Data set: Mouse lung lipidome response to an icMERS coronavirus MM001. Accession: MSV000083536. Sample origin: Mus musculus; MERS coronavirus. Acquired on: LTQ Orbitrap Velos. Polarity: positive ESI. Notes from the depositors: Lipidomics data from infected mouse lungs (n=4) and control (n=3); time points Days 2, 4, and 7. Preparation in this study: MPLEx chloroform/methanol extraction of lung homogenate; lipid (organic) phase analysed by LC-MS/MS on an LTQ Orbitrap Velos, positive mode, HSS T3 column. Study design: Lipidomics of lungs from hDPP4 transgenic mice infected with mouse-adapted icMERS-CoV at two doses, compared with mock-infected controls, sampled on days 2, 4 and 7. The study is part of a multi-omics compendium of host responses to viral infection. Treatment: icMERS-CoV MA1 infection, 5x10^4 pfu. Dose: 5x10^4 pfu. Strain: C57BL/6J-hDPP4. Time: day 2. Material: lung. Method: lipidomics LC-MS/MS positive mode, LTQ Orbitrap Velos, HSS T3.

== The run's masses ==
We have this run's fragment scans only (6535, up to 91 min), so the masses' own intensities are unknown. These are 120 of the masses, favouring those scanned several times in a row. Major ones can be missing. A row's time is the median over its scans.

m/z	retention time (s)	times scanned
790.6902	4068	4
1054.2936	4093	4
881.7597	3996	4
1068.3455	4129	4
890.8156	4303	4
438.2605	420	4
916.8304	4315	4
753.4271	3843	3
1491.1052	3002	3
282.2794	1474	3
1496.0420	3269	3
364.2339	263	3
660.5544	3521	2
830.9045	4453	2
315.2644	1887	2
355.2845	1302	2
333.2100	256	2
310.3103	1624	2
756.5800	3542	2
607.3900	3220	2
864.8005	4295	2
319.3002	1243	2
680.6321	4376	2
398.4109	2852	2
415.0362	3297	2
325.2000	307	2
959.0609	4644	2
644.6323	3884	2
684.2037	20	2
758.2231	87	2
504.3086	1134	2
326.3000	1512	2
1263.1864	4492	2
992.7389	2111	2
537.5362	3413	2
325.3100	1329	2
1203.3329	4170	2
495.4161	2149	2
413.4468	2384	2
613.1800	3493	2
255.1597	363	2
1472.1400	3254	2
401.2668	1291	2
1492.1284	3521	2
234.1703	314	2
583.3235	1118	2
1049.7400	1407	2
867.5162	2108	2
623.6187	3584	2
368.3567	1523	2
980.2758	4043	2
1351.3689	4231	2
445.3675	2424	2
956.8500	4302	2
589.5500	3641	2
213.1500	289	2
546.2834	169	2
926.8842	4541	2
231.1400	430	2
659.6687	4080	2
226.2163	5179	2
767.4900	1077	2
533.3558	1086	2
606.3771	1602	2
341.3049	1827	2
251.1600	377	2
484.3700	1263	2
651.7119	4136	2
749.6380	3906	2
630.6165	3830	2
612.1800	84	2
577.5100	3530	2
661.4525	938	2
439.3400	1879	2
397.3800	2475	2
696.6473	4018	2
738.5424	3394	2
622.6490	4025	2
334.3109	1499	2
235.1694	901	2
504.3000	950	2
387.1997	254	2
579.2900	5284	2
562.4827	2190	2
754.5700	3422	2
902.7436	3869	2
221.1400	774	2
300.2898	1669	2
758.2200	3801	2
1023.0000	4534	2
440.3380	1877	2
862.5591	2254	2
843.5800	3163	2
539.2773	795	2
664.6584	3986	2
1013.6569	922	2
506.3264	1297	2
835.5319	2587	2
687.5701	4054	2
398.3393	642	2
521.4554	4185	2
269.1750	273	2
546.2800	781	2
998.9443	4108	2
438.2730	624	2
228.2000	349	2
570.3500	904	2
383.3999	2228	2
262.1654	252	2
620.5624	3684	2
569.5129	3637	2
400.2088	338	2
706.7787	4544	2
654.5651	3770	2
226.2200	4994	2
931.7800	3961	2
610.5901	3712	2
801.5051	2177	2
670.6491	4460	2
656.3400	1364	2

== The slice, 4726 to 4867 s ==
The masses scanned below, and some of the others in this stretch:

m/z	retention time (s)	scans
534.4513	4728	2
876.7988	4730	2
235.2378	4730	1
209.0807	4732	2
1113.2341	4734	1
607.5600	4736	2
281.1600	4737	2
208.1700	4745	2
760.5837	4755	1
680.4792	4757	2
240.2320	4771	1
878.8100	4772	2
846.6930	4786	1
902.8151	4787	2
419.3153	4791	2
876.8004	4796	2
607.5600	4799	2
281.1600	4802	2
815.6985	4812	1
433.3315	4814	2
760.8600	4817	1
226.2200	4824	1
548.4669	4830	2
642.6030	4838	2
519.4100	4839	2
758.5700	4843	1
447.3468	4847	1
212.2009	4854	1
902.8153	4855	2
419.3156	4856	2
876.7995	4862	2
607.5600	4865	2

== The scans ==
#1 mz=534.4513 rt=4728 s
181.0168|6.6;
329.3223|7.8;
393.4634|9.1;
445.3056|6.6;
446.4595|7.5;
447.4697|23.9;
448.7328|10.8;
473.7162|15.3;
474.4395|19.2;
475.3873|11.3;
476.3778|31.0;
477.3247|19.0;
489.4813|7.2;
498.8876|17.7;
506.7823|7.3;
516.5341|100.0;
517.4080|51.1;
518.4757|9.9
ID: Best ion formula, uncertain: C33H60NO4+.

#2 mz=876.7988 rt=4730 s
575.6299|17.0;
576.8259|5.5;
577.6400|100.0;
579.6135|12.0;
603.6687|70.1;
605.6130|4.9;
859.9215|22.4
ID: Ion formula C55H106NO6+; adduct and structure open. A better scan would help confirm this.

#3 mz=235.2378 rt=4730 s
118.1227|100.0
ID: Ion formula C12H31N2O2+; adduct and structure open.
Annotated peaks:
- 118.1227 C6H16NO+

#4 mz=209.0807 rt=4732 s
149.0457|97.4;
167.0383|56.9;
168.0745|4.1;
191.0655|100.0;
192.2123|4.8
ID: Ion formula C11H13O4+; adduct and structure open. A better scan would help confirm this. Much of the strong signal is not assigned to this ion.

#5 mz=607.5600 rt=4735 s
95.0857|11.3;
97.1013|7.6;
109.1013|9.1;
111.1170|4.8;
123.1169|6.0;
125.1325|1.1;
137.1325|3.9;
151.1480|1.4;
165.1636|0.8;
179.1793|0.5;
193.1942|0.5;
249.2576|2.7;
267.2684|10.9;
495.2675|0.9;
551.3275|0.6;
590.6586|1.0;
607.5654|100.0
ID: By mass alone: 151.1480 C11H19+, 137.1325 C10H17+, 125.1325 C9H17+, 123.1169 C9H15+, 111.1170 C8H15+, 109.1013 C8H13+, 97.1013 C7H13+, 95.0857 C7H11+. Tentative formulas, best first: C39H75O4+ 0.27.

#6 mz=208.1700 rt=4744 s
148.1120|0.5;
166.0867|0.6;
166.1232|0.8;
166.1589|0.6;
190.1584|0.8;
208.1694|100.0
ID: Ion C13H22NO+; neutral C13H21NO, RDBE 4; structure open.
Annotated peaks:
- 148.1120 C10H14N+ loss of C3H8O
- 166.1232 C10H16NO+ loss of C3H6
- 166.1589 C11H20N+ loss of C2H2O
- 190.1584 C13H20N+ loss of H2O
- 208.1694 precursor

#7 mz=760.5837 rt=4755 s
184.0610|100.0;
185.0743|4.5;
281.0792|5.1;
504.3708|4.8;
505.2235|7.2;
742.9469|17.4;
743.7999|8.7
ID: Best ion formula, uncertain: C42H83NO8P+. Class: Glycerophospholipids.
Annotated peaks:
- 184.0610 C8H10NO4+

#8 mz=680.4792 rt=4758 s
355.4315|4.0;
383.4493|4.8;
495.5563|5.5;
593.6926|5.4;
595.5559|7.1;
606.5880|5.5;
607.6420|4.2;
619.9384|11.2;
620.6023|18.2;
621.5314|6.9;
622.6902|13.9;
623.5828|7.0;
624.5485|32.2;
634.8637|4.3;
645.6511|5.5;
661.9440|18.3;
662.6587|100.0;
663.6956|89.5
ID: Best ion formula, uncertain: C42H67NO4P+. Another ion of the same compound would help confirm this.

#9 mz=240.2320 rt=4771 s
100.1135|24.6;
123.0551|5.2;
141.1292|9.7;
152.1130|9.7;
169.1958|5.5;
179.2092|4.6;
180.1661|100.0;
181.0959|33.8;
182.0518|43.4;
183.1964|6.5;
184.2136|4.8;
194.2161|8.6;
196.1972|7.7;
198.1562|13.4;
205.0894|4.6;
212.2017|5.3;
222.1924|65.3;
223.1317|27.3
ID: Best ion formula, uncertain: C15H30NO+. Much of the strong signal is not assigned to this ion.

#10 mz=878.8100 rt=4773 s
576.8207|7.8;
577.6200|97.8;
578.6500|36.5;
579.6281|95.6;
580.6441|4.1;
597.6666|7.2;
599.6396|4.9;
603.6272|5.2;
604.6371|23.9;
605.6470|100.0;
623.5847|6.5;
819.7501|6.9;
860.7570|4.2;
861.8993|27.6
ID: Best ion formula, uncertain: C55H108NO6+.
Annotated peaks:
- 580.6441 C39H82NO+
- 604.6371 C41H82NO+
- 819.7501 C52H99O6+ loss of C3H9N

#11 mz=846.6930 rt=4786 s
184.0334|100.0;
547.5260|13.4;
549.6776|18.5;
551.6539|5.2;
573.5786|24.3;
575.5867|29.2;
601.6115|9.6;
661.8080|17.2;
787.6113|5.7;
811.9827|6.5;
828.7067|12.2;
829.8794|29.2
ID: Best ion formula, uncertain: C48H97NO8P+.

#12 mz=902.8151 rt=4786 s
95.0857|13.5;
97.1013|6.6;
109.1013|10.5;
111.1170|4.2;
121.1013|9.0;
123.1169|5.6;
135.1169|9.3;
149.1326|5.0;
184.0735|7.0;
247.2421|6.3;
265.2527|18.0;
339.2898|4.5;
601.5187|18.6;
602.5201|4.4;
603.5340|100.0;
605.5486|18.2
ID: [M+NH4]+ of TG 54:3, C57H104O6 (rule-based lipid annotation).
Annotated peaks:
- 95.0857 C7H11+
- 97.1013 C7H13+
- 109.1013 C8H13+
- 111.1170 C8H15+
- 121.1013 C9H13+
- 123.1169 C9H15+
- 135.1169 C10H15+
- 149.1326 C11H17+
- 247.2421 C18H31+
- 265.2527 C18H33O+
- 339.2898 C21H39O3+
- 601.5187 C39H69O4+
- 603.5340 C39H71O4+
- 605.5486 C39H73O4+

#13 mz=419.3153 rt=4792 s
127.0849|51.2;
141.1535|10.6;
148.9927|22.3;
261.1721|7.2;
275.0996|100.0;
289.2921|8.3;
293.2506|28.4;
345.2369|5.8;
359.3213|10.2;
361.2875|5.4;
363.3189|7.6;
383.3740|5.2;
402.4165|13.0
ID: Best ion formula, uncertain: C26H43O4+. A better scan would help confirm this. Much of the strong signal is not assigned to this ion.

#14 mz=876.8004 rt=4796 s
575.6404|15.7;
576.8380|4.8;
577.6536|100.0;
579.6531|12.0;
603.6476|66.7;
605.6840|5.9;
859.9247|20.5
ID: Ion formula C55H106NO6+; adduct and structure open. Class: Glycerolipids. A better scan would help confirm this.
Annotated peaks:
- 603.6476 C42H83O+

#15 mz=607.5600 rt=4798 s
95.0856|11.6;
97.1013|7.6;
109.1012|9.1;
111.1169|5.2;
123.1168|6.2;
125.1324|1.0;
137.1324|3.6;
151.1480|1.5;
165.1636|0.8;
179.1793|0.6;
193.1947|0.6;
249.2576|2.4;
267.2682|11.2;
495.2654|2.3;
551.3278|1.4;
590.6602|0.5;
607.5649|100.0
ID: By mass alone: 151.1480 C11H19+, 137.1324 C10H17+, 125.1324 C9H17+, 123.1168 C9H15+, 111.1169 C8H15+, 109.1012 C8H13+, 97.1013 C7H13+, 95.0856 C7H11+. Tentative formulas, best first: C39H75O4+ 0.25.

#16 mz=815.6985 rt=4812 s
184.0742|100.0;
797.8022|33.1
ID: Lipid: SM 42:1;O2 (C47H95N2O6P, [M+H]+).
Annotated peaks:
- 184.0742 C5H15NO4P+

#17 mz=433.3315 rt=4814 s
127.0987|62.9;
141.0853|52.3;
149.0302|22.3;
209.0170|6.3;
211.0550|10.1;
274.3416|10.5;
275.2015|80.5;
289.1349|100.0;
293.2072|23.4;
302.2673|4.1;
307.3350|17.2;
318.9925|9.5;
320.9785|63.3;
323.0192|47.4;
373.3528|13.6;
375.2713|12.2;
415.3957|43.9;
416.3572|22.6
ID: Best ion formula, uncertain: C27H45O4+. Much of the strong signal is not assigned to this ion.

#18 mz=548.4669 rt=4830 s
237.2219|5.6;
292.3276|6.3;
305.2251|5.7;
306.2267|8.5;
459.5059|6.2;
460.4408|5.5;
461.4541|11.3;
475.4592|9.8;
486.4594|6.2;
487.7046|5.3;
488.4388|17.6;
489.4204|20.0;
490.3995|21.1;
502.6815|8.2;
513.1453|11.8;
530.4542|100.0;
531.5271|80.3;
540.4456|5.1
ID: Best ion formula, uncertain: C34H62NO4+.
Annotated peaks:
- 237.2219 C16H29O+
- 530.4542 C34H60NO3+ loss of H2O

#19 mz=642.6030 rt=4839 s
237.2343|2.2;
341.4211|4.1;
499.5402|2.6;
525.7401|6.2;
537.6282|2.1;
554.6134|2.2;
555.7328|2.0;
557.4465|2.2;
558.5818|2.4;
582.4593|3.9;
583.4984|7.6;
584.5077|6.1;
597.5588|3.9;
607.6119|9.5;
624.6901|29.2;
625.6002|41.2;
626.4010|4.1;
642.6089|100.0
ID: Best ion formula, uncertain: C39H80NO5+.

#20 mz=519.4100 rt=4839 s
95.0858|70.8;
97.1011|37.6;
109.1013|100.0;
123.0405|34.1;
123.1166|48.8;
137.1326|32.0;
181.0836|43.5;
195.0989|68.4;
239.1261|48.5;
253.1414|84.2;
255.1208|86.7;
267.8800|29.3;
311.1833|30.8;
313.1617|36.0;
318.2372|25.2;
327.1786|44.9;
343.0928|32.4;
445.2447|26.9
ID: By mass alone: 137.1326 C10H17+, 109.1013 C8H13+, 97.1011 C7H13+, 95.0858 C7H11+.

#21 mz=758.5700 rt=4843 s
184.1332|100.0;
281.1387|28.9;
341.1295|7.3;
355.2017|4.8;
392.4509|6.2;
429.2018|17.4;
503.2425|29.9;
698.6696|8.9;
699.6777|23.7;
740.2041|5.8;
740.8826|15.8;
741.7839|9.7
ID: Best ion formula, uncertain: C42H81NO8P+.
Annotated peaks:
- 184.1332 C10H18NO2+
- 281.1387 C15H21O5+
- 341.1295 C20H22O3P+
- 355.2017 C19H32O4P+

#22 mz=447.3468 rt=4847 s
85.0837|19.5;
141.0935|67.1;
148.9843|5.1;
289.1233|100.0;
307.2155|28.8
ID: Best ion formula, uncertain: C28H47O4+. Much of the strong signal is not assigned to this ion.

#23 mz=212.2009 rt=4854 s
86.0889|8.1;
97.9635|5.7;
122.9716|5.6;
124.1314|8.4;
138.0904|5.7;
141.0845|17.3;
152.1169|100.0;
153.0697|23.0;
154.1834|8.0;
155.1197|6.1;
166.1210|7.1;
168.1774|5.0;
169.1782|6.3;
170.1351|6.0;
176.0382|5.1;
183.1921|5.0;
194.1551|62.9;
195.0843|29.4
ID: Ion formula C13H26NO+; adduct and structure open. A better scan would help confirm this. Much of the strong signal is not assigned to this ion.

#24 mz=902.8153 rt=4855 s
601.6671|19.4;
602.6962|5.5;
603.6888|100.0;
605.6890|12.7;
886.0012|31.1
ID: Best ion formula, uncertain: C57H108NO6+.

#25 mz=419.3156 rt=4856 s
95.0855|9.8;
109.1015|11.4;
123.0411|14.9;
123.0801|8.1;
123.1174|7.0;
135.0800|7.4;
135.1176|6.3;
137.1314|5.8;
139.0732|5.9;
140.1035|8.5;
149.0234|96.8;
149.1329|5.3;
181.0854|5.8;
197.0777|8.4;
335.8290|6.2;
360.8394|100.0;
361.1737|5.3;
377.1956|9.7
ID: Ion C26H43O4+, likely [M+H]+ of C26H42O4; structure open.

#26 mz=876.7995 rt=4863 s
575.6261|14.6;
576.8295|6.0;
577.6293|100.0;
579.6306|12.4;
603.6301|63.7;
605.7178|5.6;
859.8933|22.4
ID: Best ion formula, uncertain: C55H106NO6+.
Annotated peaks:
- 577.6293 C40H81O+

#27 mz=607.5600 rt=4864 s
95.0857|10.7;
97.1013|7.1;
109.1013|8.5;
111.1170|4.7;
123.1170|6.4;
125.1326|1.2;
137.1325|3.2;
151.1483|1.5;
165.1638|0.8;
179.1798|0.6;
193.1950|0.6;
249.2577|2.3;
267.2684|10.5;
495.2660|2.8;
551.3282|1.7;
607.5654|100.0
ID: By mass alone: 165.1638 C12H21+, 151.1483 C11H19+, 137.1325 C10H17+, 125.1326 C9H17+, 123.1170 C9H15+, 111.1170 C8H15+, 109.1013 C8H13+, 97.1013 C7H13+, 95.0857 C7H11+. Tentative formulas, best first: C39H75O4+ 0.27.

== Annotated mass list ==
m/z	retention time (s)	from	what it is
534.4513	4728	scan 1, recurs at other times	tentatively C33H60NO4+ (perhaps background, or a peak's tail)
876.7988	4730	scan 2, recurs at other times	probably C55H106NO6+ (perhaps background, or a peak's tail)
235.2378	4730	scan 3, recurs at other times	C12H31N2O2+ (perhaps background, or a peak's tail)
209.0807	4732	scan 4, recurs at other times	probably C11H13O4+ (the spectrum may be mixed) (perhaps background, or a peak's tail)
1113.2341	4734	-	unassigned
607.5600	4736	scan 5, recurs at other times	unassigned (perhaps background, or a peak's tail)
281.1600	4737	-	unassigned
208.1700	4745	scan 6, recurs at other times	C13H22NO+ (perhaps background, or a peak's tail)
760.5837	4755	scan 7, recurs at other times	tentatively C42H83NO8P+ (perhaps background, or a peak's tail)
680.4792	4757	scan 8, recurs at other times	tentatively C42H67NO4P+ (perhaps background, or a peak's tail)
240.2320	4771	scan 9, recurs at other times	tentatively C15H30NO+ (the spectrum may be mixed) (perhaps background, or a peak's tail)
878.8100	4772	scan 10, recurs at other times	tentatively C55H108NO6+ (perhaps background, or a peak's tail)
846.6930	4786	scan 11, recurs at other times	tentatively C48H97NO8P+ (perhaps background, or a peak's tail)
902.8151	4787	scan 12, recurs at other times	TG 54:3, C57H104O6 [M+NH4]+ (perhaps background, or a peak's tail)
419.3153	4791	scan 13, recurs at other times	tentatively C26H43O4+ (the spectrum may be mixed) (perhaps background, or a peak's tail)
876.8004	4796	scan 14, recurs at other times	probably C55H106NO6+ (perhaps background, or a peak's tail)
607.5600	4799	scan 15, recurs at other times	unassigned (perhaps background, or a peak's tail)
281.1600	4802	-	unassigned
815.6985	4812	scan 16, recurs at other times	SM 42:1;O2, C47H95N2O6P [M+H]+ (perhaps background, or a peak's tail)
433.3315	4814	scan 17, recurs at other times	tentatively C27H45O4+ (the spectrum may be mixed) (perhaps background, or a peak's tail)
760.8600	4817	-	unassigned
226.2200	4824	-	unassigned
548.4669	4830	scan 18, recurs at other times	tentatively C34H62NO4+ (perhaps background, or a peak's tail)
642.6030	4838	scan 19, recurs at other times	tentatively C39H80NO5+ (perhaps background, or a peak's tail)
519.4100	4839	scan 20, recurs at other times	unassigned (perhaps background, or a peak's tail)
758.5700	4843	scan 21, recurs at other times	tentatively C42H81NO8P+ (perhaps background, or a peak's tail)
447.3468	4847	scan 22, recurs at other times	tentatively C28H47O4+ (the spectrum may be mixed) (perhaps background, or a peak's tail)
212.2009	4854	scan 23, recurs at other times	probably C13H26NO+ (the spectrum may be mixed) (perhaps background, or a peak's tail)
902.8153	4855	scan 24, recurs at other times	tentatively C57H108NO6+ (perhaps background, or a peak's tail)
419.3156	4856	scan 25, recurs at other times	probably C26H42O4 [M+H]+ (perhaps background, or a peak's tail)
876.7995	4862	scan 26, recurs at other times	tentatively C55H106NO6+ (perhaps background, or a peak's tail)
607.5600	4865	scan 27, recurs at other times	unassigned (perhaps background, or a peak's tail)